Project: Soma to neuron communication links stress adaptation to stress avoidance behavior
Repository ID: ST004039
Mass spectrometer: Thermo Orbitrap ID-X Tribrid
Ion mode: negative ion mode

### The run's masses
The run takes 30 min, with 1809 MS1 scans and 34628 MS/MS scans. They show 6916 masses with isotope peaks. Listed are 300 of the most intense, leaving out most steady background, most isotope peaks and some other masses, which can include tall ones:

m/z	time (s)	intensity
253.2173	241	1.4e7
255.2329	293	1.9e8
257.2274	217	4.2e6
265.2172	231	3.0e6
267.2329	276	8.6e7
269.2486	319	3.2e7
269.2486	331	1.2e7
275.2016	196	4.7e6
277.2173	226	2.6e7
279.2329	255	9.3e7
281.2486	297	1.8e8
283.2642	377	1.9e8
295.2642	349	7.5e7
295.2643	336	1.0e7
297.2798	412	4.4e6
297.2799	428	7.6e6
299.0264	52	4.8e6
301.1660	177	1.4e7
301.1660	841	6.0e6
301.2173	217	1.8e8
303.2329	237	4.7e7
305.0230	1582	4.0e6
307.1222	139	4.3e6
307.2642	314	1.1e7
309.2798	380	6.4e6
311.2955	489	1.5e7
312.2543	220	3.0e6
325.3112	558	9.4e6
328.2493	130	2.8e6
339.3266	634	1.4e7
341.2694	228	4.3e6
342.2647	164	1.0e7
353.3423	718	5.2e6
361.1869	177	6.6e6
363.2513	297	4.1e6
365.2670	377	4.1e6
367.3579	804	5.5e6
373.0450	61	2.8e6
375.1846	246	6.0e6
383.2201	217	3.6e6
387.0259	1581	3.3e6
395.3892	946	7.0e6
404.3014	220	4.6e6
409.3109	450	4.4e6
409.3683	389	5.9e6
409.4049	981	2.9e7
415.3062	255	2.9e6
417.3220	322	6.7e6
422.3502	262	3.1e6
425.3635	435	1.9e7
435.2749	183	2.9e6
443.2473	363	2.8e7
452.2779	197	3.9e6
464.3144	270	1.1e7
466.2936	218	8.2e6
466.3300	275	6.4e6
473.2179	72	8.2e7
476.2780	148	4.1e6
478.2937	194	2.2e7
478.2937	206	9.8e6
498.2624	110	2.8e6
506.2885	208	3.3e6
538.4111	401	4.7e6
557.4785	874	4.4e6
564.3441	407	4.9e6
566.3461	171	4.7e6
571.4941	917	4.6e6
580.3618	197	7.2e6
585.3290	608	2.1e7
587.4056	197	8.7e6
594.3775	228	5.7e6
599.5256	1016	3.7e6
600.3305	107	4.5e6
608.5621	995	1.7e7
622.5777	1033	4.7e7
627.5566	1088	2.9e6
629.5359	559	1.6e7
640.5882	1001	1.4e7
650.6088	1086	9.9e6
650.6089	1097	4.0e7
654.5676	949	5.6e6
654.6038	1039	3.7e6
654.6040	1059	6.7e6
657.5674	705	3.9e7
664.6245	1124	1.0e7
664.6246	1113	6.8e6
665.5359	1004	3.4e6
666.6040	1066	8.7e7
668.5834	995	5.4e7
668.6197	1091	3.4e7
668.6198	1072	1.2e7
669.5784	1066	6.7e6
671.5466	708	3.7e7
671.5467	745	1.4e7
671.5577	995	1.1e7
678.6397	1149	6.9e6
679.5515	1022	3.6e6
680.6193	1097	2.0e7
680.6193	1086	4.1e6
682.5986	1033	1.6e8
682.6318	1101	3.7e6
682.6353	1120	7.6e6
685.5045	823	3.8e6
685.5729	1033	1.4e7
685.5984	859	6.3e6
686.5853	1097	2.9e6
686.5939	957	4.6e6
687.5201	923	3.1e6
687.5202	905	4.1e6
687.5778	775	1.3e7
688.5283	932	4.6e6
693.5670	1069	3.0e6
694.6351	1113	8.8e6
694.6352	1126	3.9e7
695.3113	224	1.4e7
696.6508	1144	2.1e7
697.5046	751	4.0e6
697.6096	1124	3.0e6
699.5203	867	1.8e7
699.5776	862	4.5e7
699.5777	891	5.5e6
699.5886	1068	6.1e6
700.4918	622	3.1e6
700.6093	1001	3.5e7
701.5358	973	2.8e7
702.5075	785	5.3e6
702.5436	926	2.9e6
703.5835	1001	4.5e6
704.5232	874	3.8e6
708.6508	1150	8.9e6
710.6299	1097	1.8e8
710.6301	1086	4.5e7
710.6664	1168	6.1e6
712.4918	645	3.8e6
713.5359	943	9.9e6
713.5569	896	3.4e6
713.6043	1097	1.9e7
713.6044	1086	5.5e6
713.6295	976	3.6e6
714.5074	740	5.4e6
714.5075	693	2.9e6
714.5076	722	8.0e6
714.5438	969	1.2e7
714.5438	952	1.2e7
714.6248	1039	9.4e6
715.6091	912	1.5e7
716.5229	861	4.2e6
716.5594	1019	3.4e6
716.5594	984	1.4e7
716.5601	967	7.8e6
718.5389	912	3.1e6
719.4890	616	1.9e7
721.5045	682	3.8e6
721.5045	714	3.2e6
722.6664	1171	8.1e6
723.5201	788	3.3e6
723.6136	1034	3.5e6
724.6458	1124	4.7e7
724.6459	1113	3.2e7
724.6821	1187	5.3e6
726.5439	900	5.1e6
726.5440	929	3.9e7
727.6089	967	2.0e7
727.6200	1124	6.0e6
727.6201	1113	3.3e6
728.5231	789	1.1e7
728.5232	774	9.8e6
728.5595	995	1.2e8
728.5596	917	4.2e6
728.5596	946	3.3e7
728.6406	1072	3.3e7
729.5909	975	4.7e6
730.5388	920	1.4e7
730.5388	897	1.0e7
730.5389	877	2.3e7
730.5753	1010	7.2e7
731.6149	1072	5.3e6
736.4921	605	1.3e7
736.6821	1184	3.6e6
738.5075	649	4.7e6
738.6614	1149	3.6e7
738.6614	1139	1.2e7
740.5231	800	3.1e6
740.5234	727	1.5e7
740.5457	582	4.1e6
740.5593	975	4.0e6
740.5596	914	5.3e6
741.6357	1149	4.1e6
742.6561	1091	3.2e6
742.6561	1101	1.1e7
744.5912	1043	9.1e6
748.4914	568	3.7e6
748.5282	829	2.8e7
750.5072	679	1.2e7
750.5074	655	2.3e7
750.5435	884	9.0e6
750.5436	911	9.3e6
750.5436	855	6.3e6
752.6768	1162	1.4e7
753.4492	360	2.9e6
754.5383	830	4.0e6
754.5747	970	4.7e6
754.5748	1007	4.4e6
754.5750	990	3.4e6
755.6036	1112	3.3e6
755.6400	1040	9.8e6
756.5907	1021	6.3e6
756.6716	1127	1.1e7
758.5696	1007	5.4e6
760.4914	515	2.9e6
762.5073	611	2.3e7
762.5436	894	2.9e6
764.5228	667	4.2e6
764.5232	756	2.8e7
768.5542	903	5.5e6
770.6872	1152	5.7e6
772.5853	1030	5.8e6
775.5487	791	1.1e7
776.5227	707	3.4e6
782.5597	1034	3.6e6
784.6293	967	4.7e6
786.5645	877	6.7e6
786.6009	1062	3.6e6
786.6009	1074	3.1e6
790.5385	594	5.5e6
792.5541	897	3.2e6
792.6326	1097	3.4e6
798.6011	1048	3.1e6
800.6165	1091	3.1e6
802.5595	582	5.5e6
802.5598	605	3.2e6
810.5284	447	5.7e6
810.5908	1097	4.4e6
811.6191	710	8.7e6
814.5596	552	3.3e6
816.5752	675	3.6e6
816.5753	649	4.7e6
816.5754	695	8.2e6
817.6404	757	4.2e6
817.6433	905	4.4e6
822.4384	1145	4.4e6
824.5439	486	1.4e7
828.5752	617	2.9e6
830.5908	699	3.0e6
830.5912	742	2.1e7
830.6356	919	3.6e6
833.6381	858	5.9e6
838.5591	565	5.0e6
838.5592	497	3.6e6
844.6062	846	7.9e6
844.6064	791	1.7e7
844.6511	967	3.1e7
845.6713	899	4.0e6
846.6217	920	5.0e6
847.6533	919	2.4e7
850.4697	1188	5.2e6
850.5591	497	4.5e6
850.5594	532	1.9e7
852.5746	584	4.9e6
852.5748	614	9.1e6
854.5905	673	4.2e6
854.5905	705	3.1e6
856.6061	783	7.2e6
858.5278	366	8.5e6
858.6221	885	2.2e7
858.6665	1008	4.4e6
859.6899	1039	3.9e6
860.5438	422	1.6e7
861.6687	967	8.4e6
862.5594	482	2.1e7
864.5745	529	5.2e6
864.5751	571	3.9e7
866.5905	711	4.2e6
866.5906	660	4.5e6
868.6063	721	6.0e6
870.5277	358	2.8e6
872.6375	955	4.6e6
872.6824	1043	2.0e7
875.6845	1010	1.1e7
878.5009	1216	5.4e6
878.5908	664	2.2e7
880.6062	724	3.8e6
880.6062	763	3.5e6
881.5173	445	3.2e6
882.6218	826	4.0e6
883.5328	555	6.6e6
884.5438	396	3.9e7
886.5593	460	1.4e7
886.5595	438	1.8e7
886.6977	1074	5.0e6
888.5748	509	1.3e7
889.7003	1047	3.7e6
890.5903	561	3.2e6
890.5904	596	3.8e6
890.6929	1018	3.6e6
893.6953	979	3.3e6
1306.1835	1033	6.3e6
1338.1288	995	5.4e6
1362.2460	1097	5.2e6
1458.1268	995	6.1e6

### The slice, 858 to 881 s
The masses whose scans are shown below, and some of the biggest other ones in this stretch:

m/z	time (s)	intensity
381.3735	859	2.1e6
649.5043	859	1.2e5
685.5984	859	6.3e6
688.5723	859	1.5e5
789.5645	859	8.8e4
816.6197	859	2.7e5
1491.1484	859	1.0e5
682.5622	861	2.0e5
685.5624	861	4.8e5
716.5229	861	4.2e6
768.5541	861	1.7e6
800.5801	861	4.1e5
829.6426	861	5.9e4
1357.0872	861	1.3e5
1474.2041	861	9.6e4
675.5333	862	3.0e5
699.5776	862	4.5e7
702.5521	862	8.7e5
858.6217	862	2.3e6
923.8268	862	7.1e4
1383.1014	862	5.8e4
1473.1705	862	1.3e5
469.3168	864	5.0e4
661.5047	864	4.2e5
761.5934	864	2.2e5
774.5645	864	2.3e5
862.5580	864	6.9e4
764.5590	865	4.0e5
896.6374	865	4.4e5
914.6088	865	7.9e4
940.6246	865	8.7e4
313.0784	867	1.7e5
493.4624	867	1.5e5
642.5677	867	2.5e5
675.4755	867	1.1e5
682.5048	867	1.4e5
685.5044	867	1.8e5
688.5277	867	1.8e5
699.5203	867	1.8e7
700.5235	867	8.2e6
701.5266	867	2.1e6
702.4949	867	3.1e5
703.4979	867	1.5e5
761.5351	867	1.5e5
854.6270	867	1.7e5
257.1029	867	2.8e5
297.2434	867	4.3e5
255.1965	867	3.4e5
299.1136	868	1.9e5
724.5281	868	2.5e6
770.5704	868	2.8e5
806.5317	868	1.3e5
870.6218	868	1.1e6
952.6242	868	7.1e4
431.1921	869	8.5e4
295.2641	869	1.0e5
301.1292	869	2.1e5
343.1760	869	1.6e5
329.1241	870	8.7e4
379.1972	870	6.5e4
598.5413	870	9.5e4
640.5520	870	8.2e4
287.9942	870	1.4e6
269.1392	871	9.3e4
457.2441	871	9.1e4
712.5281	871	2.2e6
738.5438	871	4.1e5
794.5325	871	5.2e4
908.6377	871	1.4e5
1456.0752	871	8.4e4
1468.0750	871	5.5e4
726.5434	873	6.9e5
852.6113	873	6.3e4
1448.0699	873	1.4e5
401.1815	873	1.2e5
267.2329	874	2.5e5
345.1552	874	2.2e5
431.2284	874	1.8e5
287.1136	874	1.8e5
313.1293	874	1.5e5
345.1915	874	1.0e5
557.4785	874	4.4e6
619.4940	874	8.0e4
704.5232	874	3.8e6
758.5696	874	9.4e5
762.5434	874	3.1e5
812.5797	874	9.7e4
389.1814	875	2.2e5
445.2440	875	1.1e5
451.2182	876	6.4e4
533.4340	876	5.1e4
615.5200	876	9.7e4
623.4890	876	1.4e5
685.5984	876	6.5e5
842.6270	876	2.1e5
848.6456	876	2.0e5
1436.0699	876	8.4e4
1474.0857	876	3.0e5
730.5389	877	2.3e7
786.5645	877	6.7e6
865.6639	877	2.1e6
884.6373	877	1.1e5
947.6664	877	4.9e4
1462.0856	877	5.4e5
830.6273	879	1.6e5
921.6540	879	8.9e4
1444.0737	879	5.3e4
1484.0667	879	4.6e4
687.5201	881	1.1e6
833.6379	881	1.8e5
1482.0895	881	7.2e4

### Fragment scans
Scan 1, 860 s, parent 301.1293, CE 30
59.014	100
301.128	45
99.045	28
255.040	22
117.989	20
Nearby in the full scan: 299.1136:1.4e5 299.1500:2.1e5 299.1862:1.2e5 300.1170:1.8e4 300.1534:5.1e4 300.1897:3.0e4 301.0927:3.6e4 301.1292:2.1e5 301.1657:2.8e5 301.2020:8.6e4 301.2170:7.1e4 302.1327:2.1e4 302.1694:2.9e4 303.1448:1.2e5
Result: Tentative composition C14H21O7-. The spectrum may be mixed.
Peak assignments:
59.014 = C2H3O2-
99.045 = C5H7O2-
301.128 = C14H21O7- precursor

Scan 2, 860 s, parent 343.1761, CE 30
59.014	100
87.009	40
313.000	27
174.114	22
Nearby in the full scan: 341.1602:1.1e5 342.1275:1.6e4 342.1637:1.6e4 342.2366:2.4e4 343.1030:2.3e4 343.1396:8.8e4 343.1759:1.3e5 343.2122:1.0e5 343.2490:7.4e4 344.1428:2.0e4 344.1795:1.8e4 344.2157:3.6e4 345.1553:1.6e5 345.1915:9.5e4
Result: Tentative composition C17H27O7-. The spectrum may be mixed.
Peak assignments:
59.014 = C2H3O2-
87.009 = C3H3O3-

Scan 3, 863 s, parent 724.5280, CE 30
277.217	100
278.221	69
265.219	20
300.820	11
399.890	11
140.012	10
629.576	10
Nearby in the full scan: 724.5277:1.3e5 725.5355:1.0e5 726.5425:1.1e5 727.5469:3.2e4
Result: Ion C41H75NO7P-, likely [M-H]- of C41H76NO7P; structure open. Class: Glycerophospholipids.
Peak assignments:
140.012 = C2H7NO4P-
277.217 = C18H29O2-

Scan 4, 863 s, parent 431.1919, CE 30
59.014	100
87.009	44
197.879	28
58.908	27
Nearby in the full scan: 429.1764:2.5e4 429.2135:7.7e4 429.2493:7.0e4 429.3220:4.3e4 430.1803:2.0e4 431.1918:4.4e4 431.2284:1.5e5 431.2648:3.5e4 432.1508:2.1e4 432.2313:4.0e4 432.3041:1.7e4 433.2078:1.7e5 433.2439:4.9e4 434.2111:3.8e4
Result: Tentative composition C20H31O10-. The spectrum may be mixed.
Peak assignments:
59.014 = C2H3O2-
87.009 = C3H3O3-

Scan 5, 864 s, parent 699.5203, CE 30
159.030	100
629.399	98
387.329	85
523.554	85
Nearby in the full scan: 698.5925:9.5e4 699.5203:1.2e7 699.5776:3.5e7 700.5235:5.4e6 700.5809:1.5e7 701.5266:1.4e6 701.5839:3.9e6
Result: Tentative composition C43H71O7-. The spectrum may be mixed.

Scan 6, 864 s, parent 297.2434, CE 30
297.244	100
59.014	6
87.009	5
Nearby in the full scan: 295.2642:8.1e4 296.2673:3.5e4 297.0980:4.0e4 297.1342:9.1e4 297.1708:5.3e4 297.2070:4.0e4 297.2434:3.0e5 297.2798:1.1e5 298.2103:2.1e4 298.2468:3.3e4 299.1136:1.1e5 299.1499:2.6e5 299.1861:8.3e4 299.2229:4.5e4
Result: Tentative composition C18H33O3-. A better scan would help confirm this. The spectrum may be mixed.
Peak assignments:
59.014 = C2H3O2-
87.009 = C3H3O3-
297.244 = C18H33O3- precursor

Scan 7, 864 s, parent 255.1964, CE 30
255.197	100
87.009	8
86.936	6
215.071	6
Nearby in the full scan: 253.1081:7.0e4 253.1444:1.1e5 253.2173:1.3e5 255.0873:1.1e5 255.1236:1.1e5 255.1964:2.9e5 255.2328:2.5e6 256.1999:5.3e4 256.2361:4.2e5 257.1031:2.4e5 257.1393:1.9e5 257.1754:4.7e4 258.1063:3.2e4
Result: Ion formula C15H27O3-; adduct and structure open. The spectrum may be mixed.

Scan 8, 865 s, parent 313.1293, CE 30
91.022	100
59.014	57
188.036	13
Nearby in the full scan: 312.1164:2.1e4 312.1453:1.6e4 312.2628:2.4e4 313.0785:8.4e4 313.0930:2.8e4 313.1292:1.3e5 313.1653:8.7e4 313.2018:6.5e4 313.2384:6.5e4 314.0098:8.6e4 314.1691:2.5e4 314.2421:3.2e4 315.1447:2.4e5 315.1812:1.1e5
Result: Tentative composition C15H21O7-. A better scan would help confirm this. The spectrum may be mixed.

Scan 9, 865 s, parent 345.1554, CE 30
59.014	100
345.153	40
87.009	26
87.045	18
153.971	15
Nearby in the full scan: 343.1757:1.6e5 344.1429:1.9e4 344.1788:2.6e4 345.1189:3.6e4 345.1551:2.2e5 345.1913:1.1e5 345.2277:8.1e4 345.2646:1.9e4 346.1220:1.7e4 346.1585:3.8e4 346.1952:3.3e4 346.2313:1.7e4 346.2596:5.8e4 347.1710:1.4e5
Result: Tentative composition C16H25O8-. The spectrum may be mixed.
Peak assignments:
59.014 = C2H3O2-
87.009 = C3H3O3-
87.045 = C4H7O2-
345.153 = C16H25O8- precursor

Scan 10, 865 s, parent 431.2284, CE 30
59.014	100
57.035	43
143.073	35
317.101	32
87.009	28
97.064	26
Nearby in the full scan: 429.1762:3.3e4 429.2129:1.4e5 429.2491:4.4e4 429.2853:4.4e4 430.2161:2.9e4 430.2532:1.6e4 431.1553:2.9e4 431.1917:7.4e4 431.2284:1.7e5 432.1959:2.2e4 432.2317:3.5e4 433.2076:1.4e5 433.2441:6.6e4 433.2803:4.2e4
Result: Tentative composition C21H35O9-.
Peak assignments:
57.035 = C3H5O-
59.014 = C2H3O2-
87.009 = C3H3O3-

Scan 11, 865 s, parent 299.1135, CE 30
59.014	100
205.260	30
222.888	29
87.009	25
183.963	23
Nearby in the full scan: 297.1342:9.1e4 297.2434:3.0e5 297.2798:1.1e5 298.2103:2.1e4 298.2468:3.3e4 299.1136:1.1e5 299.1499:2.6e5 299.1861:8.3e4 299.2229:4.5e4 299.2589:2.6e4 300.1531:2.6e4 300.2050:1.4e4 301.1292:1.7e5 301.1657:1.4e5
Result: Tentative composition C14H19O7-. The spectrum may be mixed.
Peak assignments:
59.014 = C2H3O2-
87.009 = C3H3O3-

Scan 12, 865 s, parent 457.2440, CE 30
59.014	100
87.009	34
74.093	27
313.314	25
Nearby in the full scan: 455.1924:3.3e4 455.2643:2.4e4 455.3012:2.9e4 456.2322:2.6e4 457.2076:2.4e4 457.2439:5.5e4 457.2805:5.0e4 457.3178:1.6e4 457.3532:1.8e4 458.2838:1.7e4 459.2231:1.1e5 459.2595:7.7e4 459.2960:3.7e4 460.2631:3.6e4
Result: Tentative composition C23H37O9-. The spectrum may be mixed.
Peak assignments:
59.014 = C2H3O2-
87.009 = C3H3O3-

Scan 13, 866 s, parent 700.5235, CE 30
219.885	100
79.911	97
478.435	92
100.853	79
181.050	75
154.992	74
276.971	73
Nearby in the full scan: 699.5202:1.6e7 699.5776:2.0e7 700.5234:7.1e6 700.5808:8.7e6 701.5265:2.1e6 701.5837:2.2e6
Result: Tentative composition C43H71O7-. The selected precursor is its M+1 isotope peak. The spectrum may be mixed.

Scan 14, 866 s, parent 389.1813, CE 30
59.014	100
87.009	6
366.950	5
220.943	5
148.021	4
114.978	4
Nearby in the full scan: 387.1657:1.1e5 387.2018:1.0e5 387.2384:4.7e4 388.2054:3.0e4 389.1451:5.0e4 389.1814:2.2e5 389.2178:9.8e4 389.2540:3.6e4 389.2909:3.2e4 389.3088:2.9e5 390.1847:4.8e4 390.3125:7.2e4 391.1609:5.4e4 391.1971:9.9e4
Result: Tentative composition C18H29O9-. The spectrum may be mixed.
Peak assignments:
59.014 = C2H3O2-
87.009 = C3H3O3-

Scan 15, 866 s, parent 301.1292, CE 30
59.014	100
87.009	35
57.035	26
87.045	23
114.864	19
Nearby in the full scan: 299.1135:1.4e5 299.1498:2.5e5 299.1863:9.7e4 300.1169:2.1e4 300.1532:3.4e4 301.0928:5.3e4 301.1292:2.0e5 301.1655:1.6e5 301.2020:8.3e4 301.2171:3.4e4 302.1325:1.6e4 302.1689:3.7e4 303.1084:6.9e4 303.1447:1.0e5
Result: Tentative composition C14H21O7-. The spectrum may be mixed.
Peak assignments:
57.035 = C3H5O-
59.014 = C2H3O2-
87.009 = C3H3O3-
87.045 = C4H7O2-

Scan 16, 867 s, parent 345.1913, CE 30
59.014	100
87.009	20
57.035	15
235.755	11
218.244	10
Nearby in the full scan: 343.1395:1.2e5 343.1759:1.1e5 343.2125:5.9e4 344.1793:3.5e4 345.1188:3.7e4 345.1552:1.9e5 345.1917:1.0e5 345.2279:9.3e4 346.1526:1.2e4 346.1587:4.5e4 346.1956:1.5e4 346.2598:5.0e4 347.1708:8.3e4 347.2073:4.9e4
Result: Tentative composition C17H29O7-. The spectrum may be mixed.
Peak assignments:
57.035 = C3H5O-
59.014 = C2H3O2-
87.009 = C3H3O3-

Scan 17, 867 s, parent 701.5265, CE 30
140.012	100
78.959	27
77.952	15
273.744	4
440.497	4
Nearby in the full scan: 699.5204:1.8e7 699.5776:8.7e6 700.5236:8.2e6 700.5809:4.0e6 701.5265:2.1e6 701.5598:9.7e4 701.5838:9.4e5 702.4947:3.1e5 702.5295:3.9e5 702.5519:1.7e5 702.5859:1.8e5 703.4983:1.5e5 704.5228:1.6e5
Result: Tentative composition C43H71O7-. The selected precursor is its M+2 isotope peak.

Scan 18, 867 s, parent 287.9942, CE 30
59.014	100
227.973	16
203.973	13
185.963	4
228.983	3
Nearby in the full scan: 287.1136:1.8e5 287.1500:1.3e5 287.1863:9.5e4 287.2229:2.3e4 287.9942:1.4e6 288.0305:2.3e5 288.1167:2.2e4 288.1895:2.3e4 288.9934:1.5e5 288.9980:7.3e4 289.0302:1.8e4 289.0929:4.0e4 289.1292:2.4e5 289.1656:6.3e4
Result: Losses from the precursor: C2H4O2 to 227.973. Tentative formulas, best first: C8H8N3O5P2- 0.60. The first would be C8H9N3O5P2 as [M-H]-. Assuming C8H8N3O5P2-: fragments: 227.973 C6H4N3O3P2-, 203.973 C4H4N3O3P2-, 59.014 C2H3O2-.

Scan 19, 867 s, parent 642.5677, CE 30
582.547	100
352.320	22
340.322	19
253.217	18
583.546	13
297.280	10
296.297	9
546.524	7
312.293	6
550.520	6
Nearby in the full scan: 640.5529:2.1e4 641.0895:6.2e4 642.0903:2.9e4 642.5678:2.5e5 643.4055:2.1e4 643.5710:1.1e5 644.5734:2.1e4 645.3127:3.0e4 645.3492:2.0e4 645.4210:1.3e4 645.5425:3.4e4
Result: Ion C38H76NO6-, likely [M+CH3COO]- of C36H73NO4; structure open. Class: Sphingolipids.
Peak assignments:
253.217 = C16H29O2-
296.297 = C19H38NO-
297.280 = C19H37O2-
340.322 = C21H42NO2-
550.520 = C35H68NO3- (C3H8O3 lost)
582.547 = C36H72NO4- (C2H4O2 lost)

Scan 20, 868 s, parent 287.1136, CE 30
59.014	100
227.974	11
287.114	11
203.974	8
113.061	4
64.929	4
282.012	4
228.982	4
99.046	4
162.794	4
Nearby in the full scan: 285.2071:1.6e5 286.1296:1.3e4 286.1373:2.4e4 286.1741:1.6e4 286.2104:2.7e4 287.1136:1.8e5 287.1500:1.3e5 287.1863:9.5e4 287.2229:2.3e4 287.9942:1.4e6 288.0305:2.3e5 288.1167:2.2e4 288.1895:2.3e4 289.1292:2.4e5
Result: Tentative composition C13H19O7-. The spectrum may be mixed.
Peak assignments:
59.014 = C2H3O2-
113.061 = C6H9O2-
287.114 = C13H19O7- precursor

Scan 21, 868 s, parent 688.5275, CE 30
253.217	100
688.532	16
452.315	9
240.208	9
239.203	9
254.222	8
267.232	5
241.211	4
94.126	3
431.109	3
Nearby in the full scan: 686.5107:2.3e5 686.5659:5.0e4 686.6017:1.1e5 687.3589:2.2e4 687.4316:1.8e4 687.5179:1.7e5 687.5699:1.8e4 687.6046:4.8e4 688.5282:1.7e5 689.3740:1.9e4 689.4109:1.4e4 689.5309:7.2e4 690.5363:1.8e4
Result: Ion C38H75NO7P-, likely [M-H]- of C38H76NO7P; structure open. Class: Glycerophospholipids.
Peak assignments:
239.203 = C15H27O2-
253.217 = C16H29O2-
452.315 = C22H47NO6P-
688.532 = C38H75NO7P- precursor

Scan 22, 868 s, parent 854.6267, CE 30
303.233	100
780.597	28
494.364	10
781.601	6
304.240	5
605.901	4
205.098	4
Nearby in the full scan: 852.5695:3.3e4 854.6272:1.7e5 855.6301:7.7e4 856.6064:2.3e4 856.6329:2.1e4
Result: Probably PC O-38:4, C46H86NO7P, as [M+CH3COO]-.
Peak assignments:
303.233 = C20H31O2-

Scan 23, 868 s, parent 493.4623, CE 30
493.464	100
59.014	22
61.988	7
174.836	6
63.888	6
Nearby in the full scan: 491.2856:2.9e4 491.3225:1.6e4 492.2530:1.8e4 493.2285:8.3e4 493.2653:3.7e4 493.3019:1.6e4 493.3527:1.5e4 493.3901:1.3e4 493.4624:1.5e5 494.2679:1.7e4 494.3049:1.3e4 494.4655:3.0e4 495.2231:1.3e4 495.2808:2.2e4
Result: Tentative composition C32H61O3-. The spectrum may be mixed.
Peak assignments:
59.014 = C2H3O2-
493.464 = C32H61O3- precursor

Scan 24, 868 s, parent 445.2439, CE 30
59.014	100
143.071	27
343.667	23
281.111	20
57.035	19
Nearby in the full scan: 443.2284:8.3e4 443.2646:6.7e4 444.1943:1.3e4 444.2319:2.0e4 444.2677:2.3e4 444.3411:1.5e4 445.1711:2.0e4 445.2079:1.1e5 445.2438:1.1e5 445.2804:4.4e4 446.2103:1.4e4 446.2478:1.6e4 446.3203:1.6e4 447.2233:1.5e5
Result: Tentative composition C22H37O9-. A better scan would help confirm this. The spectrum may be mixed.
Peak assignments:
57.035 = C3H5O-
59.014 = C2H3O2-
143.071 = C7H11O3-

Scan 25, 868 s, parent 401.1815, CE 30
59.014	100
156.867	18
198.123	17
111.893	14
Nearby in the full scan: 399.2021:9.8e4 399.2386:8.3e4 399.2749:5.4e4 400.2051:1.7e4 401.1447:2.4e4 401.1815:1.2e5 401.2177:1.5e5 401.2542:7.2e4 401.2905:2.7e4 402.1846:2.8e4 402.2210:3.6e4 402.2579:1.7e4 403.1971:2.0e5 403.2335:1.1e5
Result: Tentative composition C19H29O9-. A better scan would help confirm this. The spectrum may be mixed.
Peak assignments:
59.014 = C2H3O2-

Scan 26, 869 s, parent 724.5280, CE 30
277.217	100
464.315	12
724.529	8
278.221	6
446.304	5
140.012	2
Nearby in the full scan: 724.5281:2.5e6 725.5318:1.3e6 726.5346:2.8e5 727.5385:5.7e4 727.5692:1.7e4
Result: [M-H]- of PE O-36:4, C41H76NO7P.
Peak assignments:
277.217 = C18H29O2-
446.304 = C23H45NO5P-
464.315 = C23H47NO6P-
724.529 = C41H75NO7P- precursor

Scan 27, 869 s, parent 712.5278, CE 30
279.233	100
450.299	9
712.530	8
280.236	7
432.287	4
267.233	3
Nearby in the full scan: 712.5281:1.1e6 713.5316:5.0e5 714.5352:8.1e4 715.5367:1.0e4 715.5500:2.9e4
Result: Ion C40H75NO7P-, likely [M-H]- of C40H76NO7P; structure open. Class: Glycerophospholipids.
Peak assignments:
279.233 = C18H31O2-
450.299 = C22H45NO6P-
712.530 = C40H75NO7P- precursor

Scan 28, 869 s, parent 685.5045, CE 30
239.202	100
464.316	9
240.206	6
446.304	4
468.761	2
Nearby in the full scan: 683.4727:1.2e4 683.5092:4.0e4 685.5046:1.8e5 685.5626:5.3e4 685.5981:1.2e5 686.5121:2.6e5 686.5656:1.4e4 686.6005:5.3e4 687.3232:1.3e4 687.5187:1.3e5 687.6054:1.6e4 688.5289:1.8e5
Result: Comes out with scan 5, and the two masses fit one molecule, C41H68O5, as [M+CH3COO]- there and [M+HCOO]- here. From this scan alone: Unknown.

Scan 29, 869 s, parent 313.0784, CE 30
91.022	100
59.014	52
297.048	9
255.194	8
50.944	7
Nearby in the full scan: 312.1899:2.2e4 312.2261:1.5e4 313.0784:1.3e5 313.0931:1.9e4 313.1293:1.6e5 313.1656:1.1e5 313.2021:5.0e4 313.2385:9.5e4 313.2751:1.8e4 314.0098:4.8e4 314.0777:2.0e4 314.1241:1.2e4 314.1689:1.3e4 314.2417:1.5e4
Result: Tentative formulas, best first: C11H21O6S2- 0.82. The first would be C11H22O6S2 as [M-H]-. Assuming C11H21O6S2-: assigned ions: 297.048 C10H17O6S2-, 91.022 C3H7OS-, 59.014 C2H3O2-. The spectrum may be mixed.

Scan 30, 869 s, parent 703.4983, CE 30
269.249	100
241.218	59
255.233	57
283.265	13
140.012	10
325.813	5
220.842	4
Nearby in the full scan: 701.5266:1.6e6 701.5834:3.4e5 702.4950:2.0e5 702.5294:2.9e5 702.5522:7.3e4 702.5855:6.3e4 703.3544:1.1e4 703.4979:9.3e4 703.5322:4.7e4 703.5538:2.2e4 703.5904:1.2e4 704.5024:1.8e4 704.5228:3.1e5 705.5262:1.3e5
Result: Tentative formulas, best first: C38H71O11- 0.16.

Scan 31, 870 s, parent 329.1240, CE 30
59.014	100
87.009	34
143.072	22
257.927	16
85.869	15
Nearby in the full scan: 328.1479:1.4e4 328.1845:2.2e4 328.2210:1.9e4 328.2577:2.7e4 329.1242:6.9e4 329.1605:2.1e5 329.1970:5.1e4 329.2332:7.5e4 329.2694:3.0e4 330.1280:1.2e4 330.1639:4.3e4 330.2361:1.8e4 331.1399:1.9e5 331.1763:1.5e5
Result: Ion formula C15H21O8-; adduct and structure open. A better scan would help confirm this. The spectrum may be mixed.
Peak assignments:
59.014 = C2H3O2-
87.009 = C3H3O3-
143.072 = C7H11O3-

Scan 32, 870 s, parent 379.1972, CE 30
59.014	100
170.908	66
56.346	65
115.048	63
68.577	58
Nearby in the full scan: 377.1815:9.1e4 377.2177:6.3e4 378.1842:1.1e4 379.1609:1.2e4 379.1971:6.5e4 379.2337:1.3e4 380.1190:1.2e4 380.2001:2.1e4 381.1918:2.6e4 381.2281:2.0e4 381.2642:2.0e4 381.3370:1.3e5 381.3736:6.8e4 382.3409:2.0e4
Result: Tentative composition C17H31O9-. A better scan would help confirm this. Some main peaks are unassigned, so the spectrum may be mixed.

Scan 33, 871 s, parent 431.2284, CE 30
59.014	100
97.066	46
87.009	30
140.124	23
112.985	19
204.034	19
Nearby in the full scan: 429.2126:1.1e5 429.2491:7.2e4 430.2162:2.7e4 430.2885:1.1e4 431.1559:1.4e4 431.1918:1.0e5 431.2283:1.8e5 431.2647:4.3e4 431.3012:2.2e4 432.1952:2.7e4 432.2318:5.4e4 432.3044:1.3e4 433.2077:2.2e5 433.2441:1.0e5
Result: Tentative composition C21H35O9-. The spectrum may be mixed.
Peak assignments:
59.014 = C2H3O2-
87.009 = C3H3O3-
97.066 = C6H9O-

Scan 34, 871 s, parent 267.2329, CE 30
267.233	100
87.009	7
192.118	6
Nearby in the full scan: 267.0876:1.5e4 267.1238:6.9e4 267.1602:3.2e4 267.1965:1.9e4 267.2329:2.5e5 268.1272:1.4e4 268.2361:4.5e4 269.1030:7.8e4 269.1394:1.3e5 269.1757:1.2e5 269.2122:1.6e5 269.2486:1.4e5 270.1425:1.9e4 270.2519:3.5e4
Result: Tentative composition C17H31O2-. This ion alone may not settle the call.

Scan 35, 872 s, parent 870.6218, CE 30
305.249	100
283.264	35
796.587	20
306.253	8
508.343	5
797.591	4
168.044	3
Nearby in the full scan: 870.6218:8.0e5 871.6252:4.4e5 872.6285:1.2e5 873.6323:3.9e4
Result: Fragments are those of a phosphatidylcholine. Mass fits PC 18:0_20:3, C46H86NO8P, as [M+CH3COO]-.
Peak assignments:
283.264 = C18H35O2-
305.249 = C20H33O2-
796.587 = C45H83NO8P- (C3H6O2 lost)

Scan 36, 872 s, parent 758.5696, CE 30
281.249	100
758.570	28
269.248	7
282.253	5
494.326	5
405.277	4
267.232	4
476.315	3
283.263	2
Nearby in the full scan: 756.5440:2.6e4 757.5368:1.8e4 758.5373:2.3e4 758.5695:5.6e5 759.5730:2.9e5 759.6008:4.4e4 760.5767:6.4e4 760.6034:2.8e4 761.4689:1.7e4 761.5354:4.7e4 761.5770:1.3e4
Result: Ion C42H81NO8P-, likely [M-H]- of C42H82NO8P; structure open. Class: Glycerophospholipids.
Peak assignments:
269.248 = C17H33O2-
281.249 = C18H33O2-
494.326 = C24H49NO7P-
758.570 = C42H81NO8P- precursor

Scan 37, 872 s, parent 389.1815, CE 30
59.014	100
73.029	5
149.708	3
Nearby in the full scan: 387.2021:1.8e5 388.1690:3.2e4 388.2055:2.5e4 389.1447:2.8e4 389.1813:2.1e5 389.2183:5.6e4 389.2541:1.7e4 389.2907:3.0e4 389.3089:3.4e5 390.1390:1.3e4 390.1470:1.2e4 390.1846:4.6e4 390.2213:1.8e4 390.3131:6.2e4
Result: Ion formula C18H29O9-; adduct and structure open. The spectrum may be mixed.
Peak assignments:
59.014 = C2H3O2-
73.029 = C3H5O2-

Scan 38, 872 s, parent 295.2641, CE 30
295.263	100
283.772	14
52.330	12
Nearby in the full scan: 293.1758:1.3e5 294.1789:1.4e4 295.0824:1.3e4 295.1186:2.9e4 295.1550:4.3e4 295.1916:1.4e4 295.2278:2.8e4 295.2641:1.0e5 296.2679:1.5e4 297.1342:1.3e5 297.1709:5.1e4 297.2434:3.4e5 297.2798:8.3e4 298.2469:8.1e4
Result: Tentative composition C19H35O2-. A better scan would help confirm this. The spectrum may be mixed.

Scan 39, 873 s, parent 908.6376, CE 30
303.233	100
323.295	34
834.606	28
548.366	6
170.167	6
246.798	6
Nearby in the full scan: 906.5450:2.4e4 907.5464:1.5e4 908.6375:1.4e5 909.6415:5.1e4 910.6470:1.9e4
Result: Fragments are those of a phosphatidylcholine. Mass fits PC 20:4_21:1, C49H88NO8P, as [M+CH3COO]-.
Peak assignments:
303.233 = C20H31O2-
323.295 = C21H39O2-

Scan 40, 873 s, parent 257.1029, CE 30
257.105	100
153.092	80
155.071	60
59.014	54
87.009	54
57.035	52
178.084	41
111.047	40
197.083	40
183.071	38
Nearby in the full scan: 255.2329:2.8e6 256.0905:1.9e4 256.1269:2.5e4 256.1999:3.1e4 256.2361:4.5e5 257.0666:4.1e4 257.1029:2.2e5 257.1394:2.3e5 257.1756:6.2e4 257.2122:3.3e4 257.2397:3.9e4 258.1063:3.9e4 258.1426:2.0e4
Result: Tentative composition C12H17O6-. The spectrum may be mixed.
Peak assignments:
57.035 = C3H5O-
59.014 = C2H3O2-
87.009 = C3H3O3-
153.092 = C9H13O2-
155.071 = C8H11O3-
197.083 = C10H13O4- (C2H4O2 lost)
257.105 = C12H17O6- precursor

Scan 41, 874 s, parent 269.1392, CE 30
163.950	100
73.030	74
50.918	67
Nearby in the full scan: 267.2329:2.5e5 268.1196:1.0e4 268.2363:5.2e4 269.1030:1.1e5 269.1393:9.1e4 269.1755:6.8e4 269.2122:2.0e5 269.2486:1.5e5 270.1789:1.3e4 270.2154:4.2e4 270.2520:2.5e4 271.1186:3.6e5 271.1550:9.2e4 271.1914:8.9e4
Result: Tentative composition C14H21O5-. The spectrum may be mixed.

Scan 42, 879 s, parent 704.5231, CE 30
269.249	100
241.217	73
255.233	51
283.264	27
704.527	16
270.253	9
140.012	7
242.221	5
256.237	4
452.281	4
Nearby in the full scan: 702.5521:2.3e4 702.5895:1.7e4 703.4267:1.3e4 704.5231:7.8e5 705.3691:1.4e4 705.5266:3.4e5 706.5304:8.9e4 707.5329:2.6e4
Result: Fragments are those of a phosphatidylethanolamine. Mass fits PE 33:0, C38H76NO8P, as [M-H]-.
Peak assignments:
140.012 = C2H7NO4P-
241.217 = C15H29O2-
255.233 = C16H31O2-
269.249 = C17H33O2-
283.264 = C18H35O2-
704.527 = C38H75NO8P- precursor

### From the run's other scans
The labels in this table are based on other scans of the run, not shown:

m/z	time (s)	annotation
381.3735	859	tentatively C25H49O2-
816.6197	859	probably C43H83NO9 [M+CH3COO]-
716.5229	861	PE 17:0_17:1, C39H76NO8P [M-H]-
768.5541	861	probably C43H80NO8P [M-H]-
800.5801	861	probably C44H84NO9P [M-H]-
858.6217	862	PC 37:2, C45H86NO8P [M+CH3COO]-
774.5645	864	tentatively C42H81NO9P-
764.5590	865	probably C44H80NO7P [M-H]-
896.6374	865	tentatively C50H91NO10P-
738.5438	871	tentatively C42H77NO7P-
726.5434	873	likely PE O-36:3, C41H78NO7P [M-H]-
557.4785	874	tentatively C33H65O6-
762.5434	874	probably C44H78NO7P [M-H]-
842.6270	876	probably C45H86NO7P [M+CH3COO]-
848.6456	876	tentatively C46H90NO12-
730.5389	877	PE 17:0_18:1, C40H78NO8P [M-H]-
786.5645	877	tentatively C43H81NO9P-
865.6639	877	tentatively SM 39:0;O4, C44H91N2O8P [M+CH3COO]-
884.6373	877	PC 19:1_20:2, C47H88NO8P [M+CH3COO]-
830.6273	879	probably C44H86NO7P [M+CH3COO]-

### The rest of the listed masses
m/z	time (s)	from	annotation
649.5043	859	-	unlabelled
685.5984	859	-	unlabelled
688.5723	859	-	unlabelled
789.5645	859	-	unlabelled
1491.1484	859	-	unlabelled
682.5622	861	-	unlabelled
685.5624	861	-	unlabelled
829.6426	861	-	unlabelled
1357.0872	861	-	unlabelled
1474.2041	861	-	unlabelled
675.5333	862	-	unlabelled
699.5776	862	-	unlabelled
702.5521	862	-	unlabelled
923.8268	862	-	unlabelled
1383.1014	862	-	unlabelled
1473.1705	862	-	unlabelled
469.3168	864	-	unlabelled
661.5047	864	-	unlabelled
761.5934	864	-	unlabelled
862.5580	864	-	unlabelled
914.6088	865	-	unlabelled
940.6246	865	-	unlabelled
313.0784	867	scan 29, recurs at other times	unlabelled (perhaps background, or a peak's tail)
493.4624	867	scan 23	tentatively C32H61O3- (the spectrum may be mixed)
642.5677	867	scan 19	probably C36H73NO4 [M+CH3COO]-
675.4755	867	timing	probably [M+Cl]- of the molecule that gives 699.5203 (tentatively C41H68O5)
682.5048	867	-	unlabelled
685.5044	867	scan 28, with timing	probably [M+HCOO]- of the molecule that gives 699.5203 (tentatively C41H68O5)
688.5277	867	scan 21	probably C38H76NO7P [M-H]-
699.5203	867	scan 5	tentatively C43H71O7- (the spectrum may be mixed), which with 685.5044, 675.4755 and 702.4949 fits [M+CH3COO]- of C41H68O5
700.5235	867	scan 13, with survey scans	probably an isotope peak of 699.5203
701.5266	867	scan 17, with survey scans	probably an isotope peak of 699.5203
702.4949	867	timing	probably [M+NO3]- of the molecule that gives 699.5203 (tentatively C41H68O5)
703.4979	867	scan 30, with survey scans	probably an isotope peak of 702.4949
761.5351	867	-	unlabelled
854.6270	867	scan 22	likely PC O-38:4, C46H86NO7P [M+CH3COO]-
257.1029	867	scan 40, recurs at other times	tentatively C12H17O6- (the spectrum may be mixed) (perhaps background, or a peak's tail)
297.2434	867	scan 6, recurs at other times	tentatively C18H33O3- (the spectrum may be mixed) (perhaps background, or a peak's tail)
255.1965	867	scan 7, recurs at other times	probably C15H27O3- (the spectrum may be mixed) (perhaps background, or a peak's tail)
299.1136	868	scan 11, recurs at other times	tentatively C14H19O7- (the spectrum may be mixed) (perhaps background, or a peak's tail)
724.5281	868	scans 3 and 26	PE O-36:4, C41H76NO7P [M-H]-
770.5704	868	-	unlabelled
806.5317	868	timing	probably [M-H+CH3COONa]- of the molecule that gives 724.5281 (PE O-36:4)
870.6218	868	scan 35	PC 18:0_20:3, C46H86NO8P [M+CH3COO]-
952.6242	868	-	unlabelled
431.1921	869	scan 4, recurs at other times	tentatively C20H31O10- (the spectrum may be mixed) (perhaps background, or a peak's tail)
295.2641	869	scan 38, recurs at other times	tentatively C19H35O2- (the spectrum may be mixed) (perhaps background, or a peak's tail)
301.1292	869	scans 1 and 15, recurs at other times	tentatively C14H21O7- (the spectrum may be mixed) (perhaps background, or a peak's tail)
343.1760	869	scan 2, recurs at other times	tentatively C17H27O7- (the spectrum may be mixed) (perhaps background, or a peak's tail)
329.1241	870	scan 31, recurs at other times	probably C15H21O8- (the spectrum may be mixed) (perhaps background, or a peak's tail)
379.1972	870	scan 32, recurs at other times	tentatively C17H31O9- (the spectrum may be mixed) (perhaps background, or a peak's tail)
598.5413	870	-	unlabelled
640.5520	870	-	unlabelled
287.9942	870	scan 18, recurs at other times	unlabelled (perhaps background, or a peak's tail)
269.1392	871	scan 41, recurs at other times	tentatively C14H21O5- (the spectrum may be mixed) (perhaps background, or a peak's tail)
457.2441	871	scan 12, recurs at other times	tentatively C23H37O9- (the spectrum may be mixed) (perhaps background, or a peak's tail)
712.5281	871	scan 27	probably C40H76NO7P [M-H]-
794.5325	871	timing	probably [M-H+HCOONa]- of the molecule that gives 726.5434 (likely PE O-36:3)
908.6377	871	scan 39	PC 20:4_21:1, C49H88NO8P [M+CH3COO]-
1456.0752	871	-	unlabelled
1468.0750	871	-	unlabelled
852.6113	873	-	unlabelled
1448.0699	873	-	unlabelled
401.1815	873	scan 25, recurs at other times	tentatively C19H29O9- (the spectrum may be mixed) (perhaps background, or a peak's tail)
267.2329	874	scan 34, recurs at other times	tentatively C17H31O2- (perhaps background, or a peak's tail)
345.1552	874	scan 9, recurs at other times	tentatively C16H25O8- (the spectrum may be mixed) (perhaps background, or a peak's tail)
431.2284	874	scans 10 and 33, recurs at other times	tentatively C21H35O9- (perhaps background, or a peak's tail)
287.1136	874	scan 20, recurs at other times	tentatively C13H19O7- (the spectrum may be mixed) (perhaps background, or a peak's tail)
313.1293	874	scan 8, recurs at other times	tentatively C15H21O7- (the spectrum may be mixed) (perhaps background, or a peak's tail)
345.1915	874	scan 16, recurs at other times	tentatively C17H29O7- (the spectrum may be mixed) (perhaps background, or a peak's tail)
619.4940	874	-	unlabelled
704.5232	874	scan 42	PE 33:0, C38H76NO8P [M-H]-
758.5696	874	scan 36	probably C42H82NO8P [M-H]-
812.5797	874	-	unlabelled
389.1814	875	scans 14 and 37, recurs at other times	tentatively C18H29O9- (the spectrum may be mixed) (perhaps background, or a peak's tail)
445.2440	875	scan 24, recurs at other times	tentatively C22H37O9- (the spectrum may be mixed) (perhaps background, or a peak's tail)
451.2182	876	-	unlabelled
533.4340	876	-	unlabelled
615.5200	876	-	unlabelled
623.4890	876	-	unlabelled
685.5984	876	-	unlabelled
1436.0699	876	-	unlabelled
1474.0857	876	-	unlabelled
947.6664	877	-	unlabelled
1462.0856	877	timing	probably [2M-H]- of the molecule that gives 730.5389 (PE 17:0_18:1)
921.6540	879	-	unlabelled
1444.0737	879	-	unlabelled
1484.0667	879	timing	probably [2M+Na-2H]- of the molecule that gives 730.5389 (PE 17:0_18:1)
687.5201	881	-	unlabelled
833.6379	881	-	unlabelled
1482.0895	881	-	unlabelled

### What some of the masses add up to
- At 867 s, 4 masses probably come from one molecule, C41H68O5: 699.5203 [M+CH3COO]-, 685.5044 [M+HCOO]-, 675.4755 [M+Cl]- and 702.4949 [M+NO3]-.
- At 868 s, 2 masses probably come from one molecule, PE O-36:4 (C41H76NO7P): 724.5281 [M-H]- and 806.5317 [M-H+CH3COONa]-.
- At 873 s, 2 masses probably come from one molecule, likely PE O-36:3 (C41H78NO7P): 726.5434 [M-H]- and 794.5325 [M-H+HCOONa]-.
- At 877 s, 3 masses probably come from one molecule, PE 17:0_18:1 (C40H78NO8P): 730.5389 [M-H]-, 1462.0856 [2M-H]- and 1484.0667 [2M+Na-2H]-.